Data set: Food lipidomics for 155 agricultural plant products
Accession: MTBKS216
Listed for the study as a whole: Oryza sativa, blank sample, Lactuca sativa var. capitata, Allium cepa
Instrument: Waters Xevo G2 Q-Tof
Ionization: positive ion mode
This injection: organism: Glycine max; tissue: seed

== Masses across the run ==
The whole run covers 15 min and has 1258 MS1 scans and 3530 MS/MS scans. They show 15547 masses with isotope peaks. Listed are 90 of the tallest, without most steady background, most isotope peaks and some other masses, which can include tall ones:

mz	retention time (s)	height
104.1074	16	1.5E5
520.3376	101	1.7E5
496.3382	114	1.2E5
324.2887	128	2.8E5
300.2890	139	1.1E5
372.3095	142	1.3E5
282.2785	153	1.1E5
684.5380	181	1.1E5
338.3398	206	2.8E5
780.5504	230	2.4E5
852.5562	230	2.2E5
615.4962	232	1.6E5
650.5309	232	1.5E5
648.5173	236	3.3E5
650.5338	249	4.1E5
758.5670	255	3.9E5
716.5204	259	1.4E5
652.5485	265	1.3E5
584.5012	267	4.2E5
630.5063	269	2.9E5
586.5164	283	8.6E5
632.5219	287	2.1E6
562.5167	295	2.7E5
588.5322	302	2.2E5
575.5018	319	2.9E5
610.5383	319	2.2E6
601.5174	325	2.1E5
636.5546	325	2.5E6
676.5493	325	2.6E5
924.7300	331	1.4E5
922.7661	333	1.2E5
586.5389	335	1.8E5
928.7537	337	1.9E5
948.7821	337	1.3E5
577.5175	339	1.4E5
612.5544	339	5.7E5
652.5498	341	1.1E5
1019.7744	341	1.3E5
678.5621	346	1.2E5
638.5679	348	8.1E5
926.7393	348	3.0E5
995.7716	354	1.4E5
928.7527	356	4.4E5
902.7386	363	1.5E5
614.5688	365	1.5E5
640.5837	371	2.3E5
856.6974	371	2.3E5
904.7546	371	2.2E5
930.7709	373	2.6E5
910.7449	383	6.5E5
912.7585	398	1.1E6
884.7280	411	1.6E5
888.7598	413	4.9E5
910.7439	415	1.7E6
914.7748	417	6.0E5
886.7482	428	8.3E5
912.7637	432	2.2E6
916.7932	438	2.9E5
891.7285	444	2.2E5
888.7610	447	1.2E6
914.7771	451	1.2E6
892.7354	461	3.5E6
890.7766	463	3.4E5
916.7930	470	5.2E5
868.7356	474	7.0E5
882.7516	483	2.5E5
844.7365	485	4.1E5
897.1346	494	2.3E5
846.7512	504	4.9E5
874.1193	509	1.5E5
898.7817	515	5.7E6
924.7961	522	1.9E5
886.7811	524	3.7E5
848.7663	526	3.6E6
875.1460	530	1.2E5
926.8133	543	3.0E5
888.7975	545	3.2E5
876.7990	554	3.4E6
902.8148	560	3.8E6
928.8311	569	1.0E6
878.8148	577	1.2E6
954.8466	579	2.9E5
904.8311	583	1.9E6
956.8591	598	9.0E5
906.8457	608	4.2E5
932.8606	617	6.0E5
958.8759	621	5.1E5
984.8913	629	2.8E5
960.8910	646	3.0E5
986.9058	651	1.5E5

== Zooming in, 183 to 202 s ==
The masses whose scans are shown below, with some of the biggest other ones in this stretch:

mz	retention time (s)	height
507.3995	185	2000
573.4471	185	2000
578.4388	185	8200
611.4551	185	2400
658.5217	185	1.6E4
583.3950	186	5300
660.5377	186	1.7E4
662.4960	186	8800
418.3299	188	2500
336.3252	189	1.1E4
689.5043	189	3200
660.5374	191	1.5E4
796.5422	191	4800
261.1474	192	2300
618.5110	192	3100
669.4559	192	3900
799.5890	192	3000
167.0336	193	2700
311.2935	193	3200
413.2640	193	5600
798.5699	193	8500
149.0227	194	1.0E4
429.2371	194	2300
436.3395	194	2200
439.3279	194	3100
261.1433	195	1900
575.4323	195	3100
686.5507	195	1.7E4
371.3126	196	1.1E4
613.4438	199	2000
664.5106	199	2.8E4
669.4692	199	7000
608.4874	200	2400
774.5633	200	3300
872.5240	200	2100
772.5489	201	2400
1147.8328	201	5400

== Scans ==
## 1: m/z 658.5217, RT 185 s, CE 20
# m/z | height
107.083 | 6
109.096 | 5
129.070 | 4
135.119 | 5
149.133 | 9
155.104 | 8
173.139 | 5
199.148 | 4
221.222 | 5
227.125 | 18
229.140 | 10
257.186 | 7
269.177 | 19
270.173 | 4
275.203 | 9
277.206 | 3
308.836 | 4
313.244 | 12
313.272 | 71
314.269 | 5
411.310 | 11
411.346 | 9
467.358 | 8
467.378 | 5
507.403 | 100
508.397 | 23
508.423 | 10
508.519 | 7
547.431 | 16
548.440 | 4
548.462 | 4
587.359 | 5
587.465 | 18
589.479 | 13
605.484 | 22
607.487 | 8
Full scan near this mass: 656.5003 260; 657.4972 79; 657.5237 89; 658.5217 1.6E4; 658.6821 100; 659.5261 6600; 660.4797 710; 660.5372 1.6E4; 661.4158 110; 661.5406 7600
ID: Best ion formula, uncertain: C37H72NO8+.

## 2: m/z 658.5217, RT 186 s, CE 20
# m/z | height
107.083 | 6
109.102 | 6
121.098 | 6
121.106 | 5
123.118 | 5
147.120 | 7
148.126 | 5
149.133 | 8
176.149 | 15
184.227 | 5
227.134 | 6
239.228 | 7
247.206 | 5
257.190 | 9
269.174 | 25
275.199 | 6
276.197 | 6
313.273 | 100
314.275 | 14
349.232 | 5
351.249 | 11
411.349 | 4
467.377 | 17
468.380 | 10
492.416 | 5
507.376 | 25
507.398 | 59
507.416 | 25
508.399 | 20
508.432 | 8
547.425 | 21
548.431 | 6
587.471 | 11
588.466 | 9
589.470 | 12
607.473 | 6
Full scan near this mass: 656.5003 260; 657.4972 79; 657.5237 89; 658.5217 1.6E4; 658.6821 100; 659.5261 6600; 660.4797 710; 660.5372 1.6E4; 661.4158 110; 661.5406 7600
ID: Best ion formula, uncertain: C37H72NO8+. Estimated probability 0.70.
Peak formulas, by exact mass:
- m/z 109.102 C8H13+
- m/z 149.133 C11H17+
- m/z 247.206 C17H27O+
- m/z 257.190 C18H25O+
- m/z 269.174 C15H25O4+
- m/z 276.197 C17H26NO2+
- m/z 313.273 C19H37O3+
- m/z 411.349 C25H47O4+

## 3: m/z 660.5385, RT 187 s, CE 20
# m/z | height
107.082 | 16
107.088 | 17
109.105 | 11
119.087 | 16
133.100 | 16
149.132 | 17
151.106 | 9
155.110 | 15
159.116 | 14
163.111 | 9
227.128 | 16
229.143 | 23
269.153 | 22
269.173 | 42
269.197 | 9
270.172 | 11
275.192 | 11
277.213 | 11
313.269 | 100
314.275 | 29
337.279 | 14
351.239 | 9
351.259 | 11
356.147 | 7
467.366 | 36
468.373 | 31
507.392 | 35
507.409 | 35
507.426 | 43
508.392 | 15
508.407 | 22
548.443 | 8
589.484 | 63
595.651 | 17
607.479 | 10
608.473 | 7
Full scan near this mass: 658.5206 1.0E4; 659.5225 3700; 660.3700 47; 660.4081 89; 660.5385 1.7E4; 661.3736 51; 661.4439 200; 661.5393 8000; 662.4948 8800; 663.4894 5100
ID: By mass alone: 149.132 C11H17+. Formula: undetermined. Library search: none.

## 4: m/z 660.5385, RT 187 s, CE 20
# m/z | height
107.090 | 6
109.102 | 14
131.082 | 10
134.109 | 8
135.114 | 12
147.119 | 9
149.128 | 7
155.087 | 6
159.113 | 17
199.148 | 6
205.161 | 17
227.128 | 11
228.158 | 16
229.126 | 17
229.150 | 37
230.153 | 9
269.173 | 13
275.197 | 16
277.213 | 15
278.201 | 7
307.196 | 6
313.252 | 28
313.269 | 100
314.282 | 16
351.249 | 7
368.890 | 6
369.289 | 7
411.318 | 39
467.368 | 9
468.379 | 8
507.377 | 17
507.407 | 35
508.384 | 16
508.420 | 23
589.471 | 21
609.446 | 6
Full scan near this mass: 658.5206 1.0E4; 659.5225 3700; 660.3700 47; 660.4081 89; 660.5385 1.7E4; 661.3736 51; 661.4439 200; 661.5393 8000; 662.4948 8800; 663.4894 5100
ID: By mass alone: 149.128 C6H17N2O2+, 131.082 C5H11N2O2+. Formula: undetermined. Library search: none.

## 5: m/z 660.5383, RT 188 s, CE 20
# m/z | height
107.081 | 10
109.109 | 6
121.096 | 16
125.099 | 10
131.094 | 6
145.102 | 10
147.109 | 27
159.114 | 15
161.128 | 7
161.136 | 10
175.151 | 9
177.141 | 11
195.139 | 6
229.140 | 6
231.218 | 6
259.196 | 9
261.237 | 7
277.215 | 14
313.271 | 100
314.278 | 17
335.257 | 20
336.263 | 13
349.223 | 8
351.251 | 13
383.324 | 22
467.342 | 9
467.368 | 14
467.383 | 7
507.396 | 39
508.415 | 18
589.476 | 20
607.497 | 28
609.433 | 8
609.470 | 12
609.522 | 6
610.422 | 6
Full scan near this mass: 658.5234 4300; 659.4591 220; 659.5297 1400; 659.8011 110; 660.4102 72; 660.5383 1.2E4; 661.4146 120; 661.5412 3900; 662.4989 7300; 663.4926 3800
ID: By mass alone: 145.102 C11H13+, 107.081 C3H11N2O2+. Formula: undetermined. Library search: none.

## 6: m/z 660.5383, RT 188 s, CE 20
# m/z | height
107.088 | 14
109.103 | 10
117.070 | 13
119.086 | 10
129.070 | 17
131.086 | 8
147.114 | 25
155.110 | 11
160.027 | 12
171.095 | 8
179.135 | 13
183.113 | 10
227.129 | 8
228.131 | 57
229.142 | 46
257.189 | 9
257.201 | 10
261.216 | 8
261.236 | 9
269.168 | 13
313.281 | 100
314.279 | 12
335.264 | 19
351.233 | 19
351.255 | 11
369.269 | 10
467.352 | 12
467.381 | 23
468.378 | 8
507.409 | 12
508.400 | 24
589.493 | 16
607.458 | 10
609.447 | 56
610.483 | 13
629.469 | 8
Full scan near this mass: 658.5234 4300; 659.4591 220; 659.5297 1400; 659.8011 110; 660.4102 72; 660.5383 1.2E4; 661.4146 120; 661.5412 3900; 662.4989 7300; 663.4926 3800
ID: By mass alone: 131.086 C10H11+, 129.070 C10H9+, 119.086 C9H11+, 117.070 C9H9+. Formula: undetermined. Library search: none.

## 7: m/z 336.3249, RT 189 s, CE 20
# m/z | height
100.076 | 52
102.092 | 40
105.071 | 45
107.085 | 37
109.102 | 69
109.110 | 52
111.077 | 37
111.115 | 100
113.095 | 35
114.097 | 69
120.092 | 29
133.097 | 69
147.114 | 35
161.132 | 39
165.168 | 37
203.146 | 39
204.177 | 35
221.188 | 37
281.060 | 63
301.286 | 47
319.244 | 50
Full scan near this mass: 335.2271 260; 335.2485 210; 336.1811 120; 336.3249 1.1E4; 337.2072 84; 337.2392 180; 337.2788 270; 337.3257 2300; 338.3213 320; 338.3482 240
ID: Best ion formula, uncertain: C22H42NO+. Some main peaks are unassigned, so the spectrum may be mixed.

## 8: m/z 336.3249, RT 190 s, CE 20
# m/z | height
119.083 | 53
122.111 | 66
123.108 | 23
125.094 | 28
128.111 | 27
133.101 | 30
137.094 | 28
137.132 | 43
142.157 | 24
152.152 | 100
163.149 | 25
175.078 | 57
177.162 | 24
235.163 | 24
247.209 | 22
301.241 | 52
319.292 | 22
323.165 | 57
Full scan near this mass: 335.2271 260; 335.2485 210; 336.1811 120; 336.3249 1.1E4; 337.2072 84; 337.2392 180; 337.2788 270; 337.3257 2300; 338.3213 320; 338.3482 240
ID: By mass alone: 137.132 C10H17+, 133.101 C10H13+. Formula: undetermined. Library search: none.

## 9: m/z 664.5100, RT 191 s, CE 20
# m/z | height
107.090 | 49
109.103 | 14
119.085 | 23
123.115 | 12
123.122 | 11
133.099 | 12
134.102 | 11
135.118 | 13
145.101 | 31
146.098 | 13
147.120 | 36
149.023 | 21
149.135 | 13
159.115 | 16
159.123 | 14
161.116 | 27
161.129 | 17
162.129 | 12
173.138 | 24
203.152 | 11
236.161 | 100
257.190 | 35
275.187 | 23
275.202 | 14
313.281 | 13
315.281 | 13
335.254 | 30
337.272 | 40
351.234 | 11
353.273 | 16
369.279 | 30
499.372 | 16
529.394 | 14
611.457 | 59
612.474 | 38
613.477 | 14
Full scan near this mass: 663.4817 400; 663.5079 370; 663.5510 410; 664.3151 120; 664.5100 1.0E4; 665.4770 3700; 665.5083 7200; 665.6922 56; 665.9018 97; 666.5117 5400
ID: By mass alone: 159.123 C6H15N4O+, 145.101 C11H13+, 119.085 C9H11+. Formula: undetermined. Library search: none.

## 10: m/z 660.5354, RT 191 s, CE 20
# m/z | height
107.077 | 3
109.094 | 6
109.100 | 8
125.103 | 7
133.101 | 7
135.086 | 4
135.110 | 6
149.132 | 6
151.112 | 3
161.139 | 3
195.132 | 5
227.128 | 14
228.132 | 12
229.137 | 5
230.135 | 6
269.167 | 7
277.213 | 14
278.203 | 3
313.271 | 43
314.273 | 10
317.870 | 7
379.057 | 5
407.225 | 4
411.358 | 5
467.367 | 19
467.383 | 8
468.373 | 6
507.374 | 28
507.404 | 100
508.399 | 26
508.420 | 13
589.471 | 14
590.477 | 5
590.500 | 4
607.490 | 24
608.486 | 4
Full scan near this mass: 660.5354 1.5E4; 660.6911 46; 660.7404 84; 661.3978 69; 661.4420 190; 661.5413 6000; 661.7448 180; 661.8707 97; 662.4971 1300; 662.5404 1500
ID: By mass alone: 149.132 C11H17+, 133.101 C10H13+. Formula: undetermined. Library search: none.

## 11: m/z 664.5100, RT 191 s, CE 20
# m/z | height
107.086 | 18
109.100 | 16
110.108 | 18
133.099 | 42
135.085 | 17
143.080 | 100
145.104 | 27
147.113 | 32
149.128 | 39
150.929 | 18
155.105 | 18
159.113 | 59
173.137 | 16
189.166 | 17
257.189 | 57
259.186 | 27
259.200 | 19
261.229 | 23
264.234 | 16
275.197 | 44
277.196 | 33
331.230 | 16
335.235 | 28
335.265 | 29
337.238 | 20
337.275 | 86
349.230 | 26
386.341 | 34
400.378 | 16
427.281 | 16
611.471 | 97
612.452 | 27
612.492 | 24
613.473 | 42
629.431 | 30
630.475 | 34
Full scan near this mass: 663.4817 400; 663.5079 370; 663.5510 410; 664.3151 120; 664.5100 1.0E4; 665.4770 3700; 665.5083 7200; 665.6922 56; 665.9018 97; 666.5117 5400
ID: By mass alone: 149.128 C6H17N2O2+, 107.086 C8H11+. Formula: undetermined. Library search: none.

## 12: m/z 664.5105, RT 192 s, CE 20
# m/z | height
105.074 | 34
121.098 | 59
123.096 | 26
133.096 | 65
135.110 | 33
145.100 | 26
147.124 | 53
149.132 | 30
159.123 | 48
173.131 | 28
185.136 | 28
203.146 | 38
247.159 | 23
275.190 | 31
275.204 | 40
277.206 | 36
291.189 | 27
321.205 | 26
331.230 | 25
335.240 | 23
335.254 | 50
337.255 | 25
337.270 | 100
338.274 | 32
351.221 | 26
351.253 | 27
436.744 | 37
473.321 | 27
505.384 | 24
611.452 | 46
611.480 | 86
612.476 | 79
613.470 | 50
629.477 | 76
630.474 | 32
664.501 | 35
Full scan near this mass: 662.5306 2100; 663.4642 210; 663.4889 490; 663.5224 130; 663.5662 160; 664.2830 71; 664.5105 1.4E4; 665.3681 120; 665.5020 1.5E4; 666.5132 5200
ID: Neutral losses: H2O + NH3 to 629.477. By mass alone: 147.124 C5H15N4O+. Formula: undetermined. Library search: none.

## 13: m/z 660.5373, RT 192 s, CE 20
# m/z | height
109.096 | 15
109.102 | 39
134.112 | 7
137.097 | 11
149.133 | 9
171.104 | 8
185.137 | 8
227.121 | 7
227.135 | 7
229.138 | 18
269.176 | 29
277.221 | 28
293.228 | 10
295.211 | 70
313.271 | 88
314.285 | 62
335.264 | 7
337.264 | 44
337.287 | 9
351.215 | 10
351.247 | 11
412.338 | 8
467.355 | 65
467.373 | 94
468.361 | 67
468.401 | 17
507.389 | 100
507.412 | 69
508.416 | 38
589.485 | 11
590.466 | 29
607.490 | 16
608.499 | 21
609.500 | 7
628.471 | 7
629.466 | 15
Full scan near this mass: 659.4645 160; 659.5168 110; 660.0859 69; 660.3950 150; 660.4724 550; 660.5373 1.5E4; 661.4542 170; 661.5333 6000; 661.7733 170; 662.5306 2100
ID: By mass alone: 149.133 C11H17+, 137.097 C9H13O+, 109.102 C8H13+. Formula: undetermined. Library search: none.

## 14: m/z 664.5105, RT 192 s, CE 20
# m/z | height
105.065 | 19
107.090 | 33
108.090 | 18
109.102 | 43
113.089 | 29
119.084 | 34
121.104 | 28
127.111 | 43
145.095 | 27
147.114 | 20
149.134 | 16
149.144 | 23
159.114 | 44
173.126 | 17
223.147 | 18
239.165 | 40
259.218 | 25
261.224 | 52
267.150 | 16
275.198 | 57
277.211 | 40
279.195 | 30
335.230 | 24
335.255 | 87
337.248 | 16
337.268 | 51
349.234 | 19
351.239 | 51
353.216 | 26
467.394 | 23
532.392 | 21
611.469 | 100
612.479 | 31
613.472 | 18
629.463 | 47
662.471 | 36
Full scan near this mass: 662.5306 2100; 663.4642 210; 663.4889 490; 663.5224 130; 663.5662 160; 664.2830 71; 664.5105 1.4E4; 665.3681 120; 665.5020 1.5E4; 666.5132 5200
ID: By mass alone: 109.102 C8H13+, 105.065 C3H9N2O2+. Formula: undetermined. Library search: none.

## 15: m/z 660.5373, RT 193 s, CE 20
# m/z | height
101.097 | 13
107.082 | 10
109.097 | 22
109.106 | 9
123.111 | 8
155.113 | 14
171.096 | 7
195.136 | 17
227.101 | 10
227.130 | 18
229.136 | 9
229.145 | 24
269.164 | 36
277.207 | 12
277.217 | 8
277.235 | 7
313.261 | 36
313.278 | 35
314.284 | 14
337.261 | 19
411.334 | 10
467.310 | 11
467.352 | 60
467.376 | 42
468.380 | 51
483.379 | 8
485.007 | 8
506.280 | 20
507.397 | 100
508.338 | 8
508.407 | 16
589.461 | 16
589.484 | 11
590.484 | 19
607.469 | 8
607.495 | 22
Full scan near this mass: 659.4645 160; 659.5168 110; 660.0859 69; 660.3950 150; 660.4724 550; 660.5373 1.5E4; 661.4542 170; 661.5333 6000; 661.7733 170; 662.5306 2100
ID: By mass alone: 107.082 C3H11N2O2+, 101.097 C6H13O+. Formula: undetermined. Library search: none.

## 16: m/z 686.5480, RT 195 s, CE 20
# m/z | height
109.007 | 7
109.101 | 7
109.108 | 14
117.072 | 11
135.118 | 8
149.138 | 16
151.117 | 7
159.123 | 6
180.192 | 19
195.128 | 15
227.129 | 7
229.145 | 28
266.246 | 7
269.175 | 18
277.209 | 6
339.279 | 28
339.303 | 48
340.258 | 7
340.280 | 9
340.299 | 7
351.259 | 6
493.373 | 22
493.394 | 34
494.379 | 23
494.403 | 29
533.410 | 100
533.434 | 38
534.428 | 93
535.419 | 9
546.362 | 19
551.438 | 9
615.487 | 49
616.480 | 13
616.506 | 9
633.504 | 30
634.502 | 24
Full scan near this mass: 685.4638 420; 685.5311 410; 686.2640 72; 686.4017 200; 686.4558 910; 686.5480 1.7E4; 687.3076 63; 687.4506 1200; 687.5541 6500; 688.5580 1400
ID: By mass alone: 109.101 C8H13+. Formula: undetermined. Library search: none.

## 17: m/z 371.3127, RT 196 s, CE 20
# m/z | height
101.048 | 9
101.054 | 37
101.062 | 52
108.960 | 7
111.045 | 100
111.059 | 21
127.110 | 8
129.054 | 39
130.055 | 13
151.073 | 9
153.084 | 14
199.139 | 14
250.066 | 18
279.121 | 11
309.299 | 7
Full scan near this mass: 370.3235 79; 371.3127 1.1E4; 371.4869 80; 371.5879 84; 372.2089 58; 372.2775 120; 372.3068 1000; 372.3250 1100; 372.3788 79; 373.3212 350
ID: Best ion formula, uncertain: C22H43O4+. The call may need more than this one scan. Some main peaks are unassigned, so the spectrum may be mixed.

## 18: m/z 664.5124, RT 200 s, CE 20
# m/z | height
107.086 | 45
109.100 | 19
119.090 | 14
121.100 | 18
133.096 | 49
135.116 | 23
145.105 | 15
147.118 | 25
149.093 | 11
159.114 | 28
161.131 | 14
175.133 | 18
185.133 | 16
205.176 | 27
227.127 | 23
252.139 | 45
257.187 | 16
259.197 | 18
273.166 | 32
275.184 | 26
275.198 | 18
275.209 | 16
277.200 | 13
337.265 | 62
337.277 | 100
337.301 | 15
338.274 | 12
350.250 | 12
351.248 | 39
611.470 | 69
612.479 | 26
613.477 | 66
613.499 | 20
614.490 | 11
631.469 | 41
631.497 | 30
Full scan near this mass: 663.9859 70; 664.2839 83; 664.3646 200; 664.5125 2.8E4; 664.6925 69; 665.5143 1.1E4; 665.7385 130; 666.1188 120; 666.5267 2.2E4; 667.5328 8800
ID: Best ion formula, uncertain: C39H70NO7+.

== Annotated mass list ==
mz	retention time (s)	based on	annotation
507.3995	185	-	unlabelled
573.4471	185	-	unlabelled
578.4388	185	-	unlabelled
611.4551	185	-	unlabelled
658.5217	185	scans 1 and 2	tentatively C37H72NO8+
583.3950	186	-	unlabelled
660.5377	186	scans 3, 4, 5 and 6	unlabelled
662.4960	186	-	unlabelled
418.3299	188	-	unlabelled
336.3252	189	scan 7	tentatively C22H42NO+ (the spectrum may be mixed)
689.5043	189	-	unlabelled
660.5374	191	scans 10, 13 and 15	unlabelled
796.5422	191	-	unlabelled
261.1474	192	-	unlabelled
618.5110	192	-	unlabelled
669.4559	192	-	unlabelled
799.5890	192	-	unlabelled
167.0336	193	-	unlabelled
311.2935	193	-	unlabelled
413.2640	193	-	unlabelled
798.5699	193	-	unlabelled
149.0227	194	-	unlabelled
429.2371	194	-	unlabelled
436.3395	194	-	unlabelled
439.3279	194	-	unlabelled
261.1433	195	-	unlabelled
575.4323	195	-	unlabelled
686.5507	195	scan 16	unlabelled
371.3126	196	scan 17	tentatively C22H43O4+ (the spectrum may be mixed)
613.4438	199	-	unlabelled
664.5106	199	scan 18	tentatively C39H70NO7+
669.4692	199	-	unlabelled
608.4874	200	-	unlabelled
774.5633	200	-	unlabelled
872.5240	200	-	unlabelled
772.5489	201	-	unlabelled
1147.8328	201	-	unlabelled